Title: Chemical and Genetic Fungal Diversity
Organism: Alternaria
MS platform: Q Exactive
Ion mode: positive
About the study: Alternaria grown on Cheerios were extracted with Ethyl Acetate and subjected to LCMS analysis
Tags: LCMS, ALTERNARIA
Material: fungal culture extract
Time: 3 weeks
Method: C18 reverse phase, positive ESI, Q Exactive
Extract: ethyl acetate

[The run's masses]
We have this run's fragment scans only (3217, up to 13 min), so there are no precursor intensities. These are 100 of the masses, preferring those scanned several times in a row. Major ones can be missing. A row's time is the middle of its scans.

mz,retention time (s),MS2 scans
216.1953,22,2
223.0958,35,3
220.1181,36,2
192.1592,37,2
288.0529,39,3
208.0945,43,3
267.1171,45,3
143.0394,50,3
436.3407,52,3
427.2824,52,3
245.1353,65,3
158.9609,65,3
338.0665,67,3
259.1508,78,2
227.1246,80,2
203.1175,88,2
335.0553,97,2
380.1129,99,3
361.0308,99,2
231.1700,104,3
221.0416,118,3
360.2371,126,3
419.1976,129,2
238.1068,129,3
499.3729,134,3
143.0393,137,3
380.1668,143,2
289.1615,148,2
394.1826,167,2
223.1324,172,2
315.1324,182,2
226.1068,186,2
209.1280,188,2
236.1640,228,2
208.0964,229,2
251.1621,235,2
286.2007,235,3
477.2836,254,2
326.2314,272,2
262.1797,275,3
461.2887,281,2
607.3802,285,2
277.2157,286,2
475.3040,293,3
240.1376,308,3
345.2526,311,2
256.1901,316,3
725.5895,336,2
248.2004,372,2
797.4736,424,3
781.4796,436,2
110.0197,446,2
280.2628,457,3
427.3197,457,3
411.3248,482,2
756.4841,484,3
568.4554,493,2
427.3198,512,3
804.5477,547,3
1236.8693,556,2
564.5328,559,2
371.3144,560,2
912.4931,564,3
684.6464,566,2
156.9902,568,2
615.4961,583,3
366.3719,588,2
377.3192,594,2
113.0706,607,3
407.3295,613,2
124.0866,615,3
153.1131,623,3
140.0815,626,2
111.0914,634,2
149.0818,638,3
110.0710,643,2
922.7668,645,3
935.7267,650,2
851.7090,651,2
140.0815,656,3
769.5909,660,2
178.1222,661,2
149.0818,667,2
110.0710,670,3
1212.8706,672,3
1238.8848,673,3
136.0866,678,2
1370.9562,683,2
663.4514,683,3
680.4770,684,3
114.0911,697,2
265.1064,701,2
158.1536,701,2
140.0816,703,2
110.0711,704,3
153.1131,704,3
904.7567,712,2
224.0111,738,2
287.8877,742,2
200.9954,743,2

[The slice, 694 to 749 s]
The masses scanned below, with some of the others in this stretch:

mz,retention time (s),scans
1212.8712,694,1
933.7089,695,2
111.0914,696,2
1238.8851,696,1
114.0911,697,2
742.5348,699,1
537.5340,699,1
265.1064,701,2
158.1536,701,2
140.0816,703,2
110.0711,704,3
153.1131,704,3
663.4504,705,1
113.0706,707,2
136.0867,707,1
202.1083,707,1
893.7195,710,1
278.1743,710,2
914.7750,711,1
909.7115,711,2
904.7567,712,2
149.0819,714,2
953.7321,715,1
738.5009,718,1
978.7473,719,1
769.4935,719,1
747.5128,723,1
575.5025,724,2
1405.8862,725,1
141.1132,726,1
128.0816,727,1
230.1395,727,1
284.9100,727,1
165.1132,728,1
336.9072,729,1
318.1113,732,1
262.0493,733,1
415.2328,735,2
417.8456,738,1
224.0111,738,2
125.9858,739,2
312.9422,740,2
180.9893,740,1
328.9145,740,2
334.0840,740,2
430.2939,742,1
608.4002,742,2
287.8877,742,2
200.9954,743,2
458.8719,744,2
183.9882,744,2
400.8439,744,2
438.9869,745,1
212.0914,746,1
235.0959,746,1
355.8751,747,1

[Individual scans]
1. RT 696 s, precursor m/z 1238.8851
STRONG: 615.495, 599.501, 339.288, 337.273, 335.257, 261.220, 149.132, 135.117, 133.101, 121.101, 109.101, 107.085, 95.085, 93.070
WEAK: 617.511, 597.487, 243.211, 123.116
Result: Fragments with one fitting formula: 149.132 C11H17+, 135.117 C10H15+, 133.101 C10H13+, 123.116 C9H15+, 109.101 C8H13+, 107.085 C8H11+, 95.085 C7H11+, 93.070 C7H9+.

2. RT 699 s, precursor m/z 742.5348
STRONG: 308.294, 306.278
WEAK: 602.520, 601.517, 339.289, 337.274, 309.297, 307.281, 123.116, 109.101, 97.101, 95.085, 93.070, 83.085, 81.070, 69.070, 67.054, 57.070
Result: Tentatively LNAPE 18:1/N-18:2, CCCCCC=CCC=CCCCCCCCC(=O)NCCOP(=O)(O)OCC(O)COC(=O)CCCCCCCC=CCCCCCCCC or a related isomer (C41H76NO8P, [M+H]+). Likely class: Glycerophospholipids.
Peak assignments: m/z 601.517 C39H69O4+; m/z 339.289 C21H39O3+; m/z 337.274 C21H37O3+; m/z 308.294 C20H38NO+; m/z 306.278 C20H36NO+; m/z 95.085 C7H11+; m/z 83.085 C6H11+; m/z 81.070 C6H9+; m/z 67.054 C5H7+; m/z 57.070 C4H9+

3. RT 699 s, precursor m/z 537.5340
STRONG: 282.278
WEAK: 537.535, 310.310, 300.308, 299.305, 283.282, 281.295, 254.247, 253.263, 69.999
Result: Tentatively N-[2-(hexadecanoylamino)ethyl]hexadecanamide, CCCCCCCCCCCCCCCC(=O)NCCNC(=O)CCCCCCCCCCCCCCC or a related isomer (C34H68N2O2, [M+H]+). Likely class: Fatty Acyls.
Peak assignments: m/z 537.535 precursor; m/z 310.310 C20H40NO+; m/z 299.305 C18H39N2O+; m/z 282.278 C18H36NO+; m/z 281.295 C18H37N2+; m/z 254.247 C16H32NO+

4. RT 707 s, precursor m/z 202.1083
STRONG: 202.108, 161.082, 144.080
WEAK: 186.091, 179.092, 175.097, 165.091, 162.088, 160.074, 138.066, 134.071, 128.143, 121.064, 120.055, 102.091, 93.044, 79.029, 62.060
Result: Ion formula C10H12N5+; adduct and structure open.

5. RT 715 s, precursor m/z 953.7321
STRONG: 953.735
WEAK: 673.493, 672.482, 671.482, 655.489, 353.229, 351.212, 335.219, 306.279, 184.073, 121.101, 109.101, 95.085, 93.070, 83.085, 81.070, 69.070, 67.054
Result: Tentative composition C57H100NaO9+.

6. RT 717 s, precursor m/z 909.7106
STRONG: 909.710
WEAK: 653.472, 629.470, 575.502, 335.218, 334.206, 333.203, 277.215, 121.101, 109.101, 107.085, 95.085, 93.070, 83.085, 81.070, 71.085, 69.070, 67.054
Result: Tentative composition C55H98NaO8+.
Peak assignments: m/z 909.710 precursor; m/z 653.472 C39H66NaO6+; m/z 575.502 C37H67O4+; m/z 335.218 C18H32NaO4+; m/z 333.203 C18H30NaO4+; m/z 277.215 C18H29O2+; m/z 109.101 C8H13+; m/z 107.085 C8H11+; m/z 95.085 C7H11+; m/z 93.070 C7H9+; m/z 83.085 C6H11+; m/z 81.070 C6H9+; m/z 71.085 C5H11+; m/z 69.070 C5H9+; m/z 67.054 C5H7+

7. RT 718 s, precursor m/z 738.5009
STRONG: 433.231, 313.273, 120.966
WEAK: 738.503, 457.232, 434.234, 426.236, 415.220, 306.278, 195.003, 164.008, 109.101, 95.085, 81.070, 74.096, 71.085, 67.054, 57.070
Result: Likely formula C39H74NO8P ([M+Na]+, ion C39H74NNaO8P+). Likely class: Glycerophospholipids.
Peak assignments: m/z 738.503 precursor; m/z 433.231 C19H39NaO7P+; m/z 426.236 C20H38NNaO5P+; m/z 415.220 C19H37NaO6P+; m/z 313.273 C19H37O3+; m/z 306.278 C20H36NO+; m/z 195.003 C3H9NaO6P+; m/z 164.008 C2H8NNaO4P+; m/z 109.101 C8H13+; m/z 95.085 C7H11+; m/z 81.070 C6H9+; m/z 74.096 C4H12N+; m/z 71.085 C5H11+; m/z 67.054 C5H7+; m/z 57.070 C4H9+
Structure candidates for C39H74NO8P [M+Na]+, most likely first: 0.29 LNAPE 16:0/N-18:2, CCCCCC=CCC=CCCCCCCCC(=O)NCCOP(=O)(O)OCC(O)COC(=O)CCCCCCCCCCCCCCC; 0.71 none of these

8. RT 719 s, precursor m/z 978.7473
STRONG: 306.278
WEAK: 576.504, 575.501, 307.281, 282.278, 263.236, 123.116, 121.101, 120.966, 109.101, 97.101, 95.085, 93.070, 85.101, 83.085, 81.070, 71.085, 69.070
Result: Tentative composition C57H105NO9P+. This ion alone may not settle the call.
Peak assignments: m/z 575.501 C37H67O4+; m/z 306.278 C20H36NO+; m/z 282.278 C18H36NO+; m/z 109.101 C8H13+; m/z 95.085 C7H11+; m/z 83.085 C6H11+; m/z 81.070 C6H9+

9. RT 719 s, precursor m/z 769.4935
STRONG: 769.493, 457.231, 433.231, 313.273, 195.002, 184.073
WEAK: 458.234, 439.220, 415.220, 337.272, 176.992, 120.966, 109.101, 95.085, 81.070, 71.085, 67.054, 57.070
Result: Fragments with one fitting formula: 109.101 C8H13+, 95.085 C7H11+, 81.070 C6H9+, 71.085 C5H11+, 67.054 C5H7+, 57.070 C4H9+.

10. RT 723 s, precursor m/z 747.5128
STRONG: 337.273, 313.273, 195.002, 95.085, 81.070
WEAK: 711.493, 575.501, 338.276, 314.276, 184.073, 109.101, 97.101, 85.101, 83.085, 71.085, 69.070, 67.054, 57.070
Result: Tentative composition C40H76O10P+.
Peak assignments: m/z 711.493 C40H72O8P+ (loss of 2 H2O); m/z 575.501 C37H67O4+; m/z 337.273 C21H37O3+; m/z 313.273 C19H37O3+; m/z 109.101 C8H13+; m/z 97.101 C7H13+; m/z 95.085 C7H11+; m/z 85.101 C6H13+; m/z 83.085 C6H11+; m/z 81.070 C6H9+; m/z 71.085 C5H11+; m/z 69.070 C5H9+; m/z 67.054 C5H7+; m/z 57.070 C4H9+

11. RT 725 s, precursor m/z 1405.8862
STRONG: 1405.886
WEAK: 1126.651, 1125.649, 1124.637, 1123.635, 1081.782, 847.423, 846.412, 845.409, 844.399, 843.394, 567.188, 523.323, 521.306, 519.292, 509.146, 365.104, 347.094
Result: Precursor loses C12H20O10 to 1081.782.

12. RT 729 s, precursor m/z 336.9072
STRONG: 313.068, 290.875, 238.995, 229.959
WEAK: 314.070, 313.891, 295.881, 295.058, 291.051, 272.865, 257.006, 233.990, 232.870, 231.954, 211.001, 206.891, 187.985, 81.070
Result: Reads as inorganic or metal-containing ion.

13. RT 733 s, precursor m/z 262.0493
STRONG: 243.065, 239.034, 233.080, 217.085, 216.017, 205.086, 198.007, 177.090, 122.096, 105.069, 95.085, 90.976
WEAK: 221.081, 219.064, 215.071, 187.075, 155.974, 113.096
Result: Probably not a sample metabolite as such: calcium adduct ion, CaC7H15N4O2Cl+.

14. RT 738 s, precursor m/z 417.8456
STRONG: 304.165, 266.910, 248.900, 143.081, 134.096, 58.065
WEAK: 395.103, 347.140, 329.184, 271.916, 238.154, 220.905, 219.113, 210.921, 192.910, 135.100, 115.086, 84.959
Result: Reads as inorganic or metal-containing ion. This scan alone may not settle the call.

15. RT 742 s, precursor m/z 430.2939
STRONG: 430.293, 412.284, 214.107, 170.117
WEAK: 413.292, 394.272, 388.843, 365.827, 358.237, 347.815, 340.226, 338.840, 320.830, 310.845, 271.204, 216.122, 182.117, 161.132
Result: C26H39NO4, [M+H]+: CCC(C)c1c(O)c(C(=O)C2C3C(C)CC(C)CC3C=CC2C2(C)OC2C)c(O)n1C or an isomer (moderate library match).
Peak assignments: m/z 430.293 precursor; m/z 412.284 C26H38NO3+ (loss of H2O); m/z 394.272 C26H36NO2+ (loss of 2 H2O); m/z 358.237 C22H32NO3+ (loss of C4H8O); m/z 340.226 C22H30NO2+ (loss of C4H10O2); m/z 214.107 C10H16NO4+; m/z 182.117 C10H16NO2+; m/z 170.117 C9H16NO2+; m/z 161.132 C12H17+

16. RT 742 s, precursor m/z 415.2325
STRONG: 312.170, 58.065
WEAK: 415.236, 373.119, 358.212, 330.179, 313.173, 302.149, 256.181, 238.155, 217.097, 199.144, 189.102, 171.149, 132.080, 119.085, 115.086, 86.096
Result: Formula C22H30N4O4, ion [M+H]+. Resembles Tentoxin (CC(C)CC1NC(=O)C(C)N(C)C(=O)CNC(=O)C(=Cc2ccccc2)N(C)C1=O) but not peak for peak; possibly an isomer.
Peak assignments: m/z 415.236 precursor; m/z 358.212 C20H28N3O3+ (loss of C2H3NO); m/z 312.170 C18H22N3O2+; m/z 256.181 C16H22N3+; m/z 238.155 C12H20N3O2+; m/z 217.097 C12H13N2O2+; m/z 199.144 C10H19N2O2+; m/z 189.102 C11H13N2O+; m/z 171.149 C9H19N2O+; m/z 132.080 C9H10N+; m/z 115.086 C5H11N2O+; m/z 86.096 C5H12N+; m/z 58.065 C3H8N+

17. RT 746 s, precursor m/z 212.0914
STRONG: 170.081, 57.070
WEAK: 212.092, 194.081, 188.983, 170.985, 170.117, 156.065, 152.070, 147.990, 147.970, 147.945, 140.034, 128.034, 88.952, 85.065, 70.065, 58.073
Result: Ion formula C10H14NO4+; adduct and structure open.
Peak assignments: m/z 212.092 precursor; m/z 194.081 C10H12NO3+ (loss of H2O); m/z 170.081 C8H12NO3+ (loss of C2H2O); m/z 156.065 C7H10NO3+ (loss of C3H4O); m/z 140.034 C6H6NO3+ (loss of C4H8O); m/z 128.034 C5H6NO3+ (loss of C5H8O); m/z 85.065 C5H9O+; m/z 70.065 C4H8N+; m/z 57.070 C4H9+

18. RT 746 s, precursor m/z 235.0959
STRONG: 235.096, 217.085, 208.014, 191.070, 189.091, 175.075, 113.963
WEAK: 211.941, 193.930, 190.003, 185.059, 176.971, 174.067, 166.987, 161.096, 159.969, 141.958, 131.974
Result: Ion formula C13H15O4+; adduct and structure open.
Peak assignments: m/z 235.096 precursor; m/z 217.085 C13H13O3+ (loss of H2O); m/z 191.070 C11H11O3+ (loss of C2H4O); m/z 189.091 C12H13O2+ (loss of CH2O2); m/z 185.059 C12H9O2+; m/z 175.075 C11H11O2+ (loss of C2H4O2); m/z 161.096 C11H13O+ (loss of C2H2O3)

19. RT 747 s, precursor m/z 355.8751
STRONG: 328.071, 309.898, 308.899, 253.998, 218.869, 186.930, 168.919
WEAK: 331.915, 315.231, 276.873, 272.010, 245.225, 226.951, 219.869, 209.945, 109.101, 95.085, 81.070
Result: Reads as inorganic or metal-containing ion. This scan alone may not settle the call.

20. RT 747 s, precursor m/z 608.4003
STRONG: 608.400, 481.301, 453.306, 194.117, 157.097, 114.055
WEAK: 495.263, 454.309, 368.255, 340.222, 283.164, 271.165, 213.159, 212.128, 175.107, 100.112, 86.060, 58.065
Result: Likely formula C31H53N5O7 ([M+H]+, ion C31H54N5O7+). Likely class: Peptidomimetics.
Peak assignments: m/z 608.400 precursor; m/z 481.301 C24H41N4O6+; m/z 453.306 C23H41N4O5+; m/z 340.222 C17H30N3O4+; m/z 283.164 C14H23N2O4+; m/z 271.165 C13H23N2O4+; m/z 213.159 C11H21N2O2+; m/z 212.128 C11H18NO3+; m/z 194.117 C11H16NO2+; m/z 175.107 C7H15N2O3+; m/z 157.097 C7H13N2O2+; m/z 114.055 C5H8NO2+; m/z 100.112 C6H14N+; m/z 86.060 C4H8NO+; m/z 58.065 C3H8N+
Structure candidates for C31H53N5O7 [M+H]+, most likely first: 0.07 CCC(C)C1NC(=O)C2CCCN2C(=O)C(C(C)CC)OC(=O)CCNC(=O)C(C)N(C)C(=O)C(C(C)CC)N(C)C1=O; 0.06 CCC(C)C1N=C(O)C2CCCN2C(=O)C(CC(C)C)OC(=O)CCN=C(O)C(C)N(C)C(=O)C(C(C)CC)N(C)C1=O; 0.87 none of these

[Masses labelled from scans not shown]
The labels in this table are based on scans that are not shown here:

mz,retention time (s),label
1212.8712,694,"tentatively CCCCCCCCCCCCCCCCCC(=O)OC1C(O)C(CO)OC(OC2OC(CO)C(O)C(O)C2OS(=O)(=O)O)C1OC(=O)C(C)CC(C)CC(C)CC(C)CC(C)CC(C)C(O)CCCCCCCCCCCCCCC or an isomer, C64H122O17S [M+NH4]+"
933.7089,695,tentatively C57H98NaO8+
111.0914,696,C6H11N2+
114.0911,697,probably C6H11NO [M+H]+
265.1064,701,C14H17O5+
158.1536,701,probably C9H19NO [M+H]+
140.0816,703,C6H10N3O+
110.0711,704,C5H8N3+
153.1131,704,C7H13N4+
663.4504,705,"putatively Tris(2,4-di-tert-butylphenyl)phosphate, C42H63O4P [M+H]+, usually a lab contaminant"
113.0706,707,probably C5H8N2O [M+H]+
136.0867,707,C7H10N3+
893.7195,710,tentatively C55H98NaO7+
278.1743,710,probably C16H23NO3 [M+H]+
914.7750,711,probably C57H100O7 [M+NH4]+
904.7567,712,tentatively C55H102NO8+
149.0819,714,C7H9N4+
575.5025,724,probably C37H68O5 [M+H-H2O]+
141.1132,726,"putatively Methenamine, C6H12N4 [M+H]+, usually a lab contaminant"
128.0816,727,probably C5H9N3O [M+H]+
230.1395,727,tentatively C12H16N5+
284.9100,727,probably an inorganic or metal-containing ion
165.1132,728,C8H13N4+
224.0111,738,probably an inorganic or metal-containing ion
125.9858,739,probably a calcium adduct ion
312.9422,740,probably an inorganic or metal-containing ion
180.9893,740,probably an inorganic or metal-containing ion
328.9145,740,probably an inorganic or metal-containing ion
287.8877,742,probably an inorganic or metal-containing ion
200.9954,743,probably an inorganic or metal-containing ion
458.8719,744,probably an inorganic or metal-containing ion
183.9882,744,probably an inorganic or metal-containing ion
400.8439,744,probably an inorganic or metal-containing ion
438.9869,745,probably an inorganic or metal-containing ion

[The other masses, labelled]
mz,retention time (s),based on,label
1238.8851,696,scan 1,unknown
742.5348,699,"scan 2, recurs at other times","tentatively LNAPE 18:1/N-18:2 or an isomer, C41H76NO8P [M+H]+ (perhaps background, or a peak's tail)"
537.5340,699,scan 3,"tentatively N-[2-(hexadecanoylamino)ethyl]hexadecanamide or an isomer, C34H68N2O2 [M+H]+, usually a lab contaminant"
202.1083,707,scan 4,probably C10H12N5+
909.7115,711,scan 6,tentatively C55H98NaO8+
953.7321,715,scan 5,perhaps an isotope peak of C57H100NaO9+
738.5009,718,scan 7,probably C39H74NO8P [M+Na]+
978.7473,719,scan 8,tentatively C57H105NO9P+
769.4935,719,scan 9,unknown
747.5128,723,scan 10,tentatively C40H76O10P+
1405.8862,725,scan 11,unknown
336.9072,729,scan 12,probably an inorganic or metal-containing ion
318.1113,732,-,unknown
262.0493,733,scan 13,probably a calcium adduct ion
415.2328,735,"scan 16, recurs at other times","tentatively Tentoxin or an isomer, C22H30N4O4 [M+H]+ (perhaps background, or a peak's tail)"
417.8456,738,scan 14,probably an inorganic or metal-containing ion
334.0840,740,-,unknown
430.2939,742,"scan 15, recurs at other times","tentatively CCC(C)c1c(O)c(C(=O)C2C3C(C)CC(C)CC3C=CC2C2(C)OC2C)c(O)n1C or an isomer, C26H39NO4 [M+H]+ (perhaps background, or a peak's tail)"
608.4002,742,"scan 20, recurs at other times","probably C31H53N5O7 [M+H]+ (perhaps background, or a peak's tail)"
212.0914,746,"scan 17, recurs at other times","C10H14NO4+ (perhaps background, or a peak's tail)"
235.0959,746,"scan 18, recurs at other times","C13H15O4+ (perhaps background, or a peak's tail)"
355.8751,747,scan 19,probably an inorganic or metal-containing ion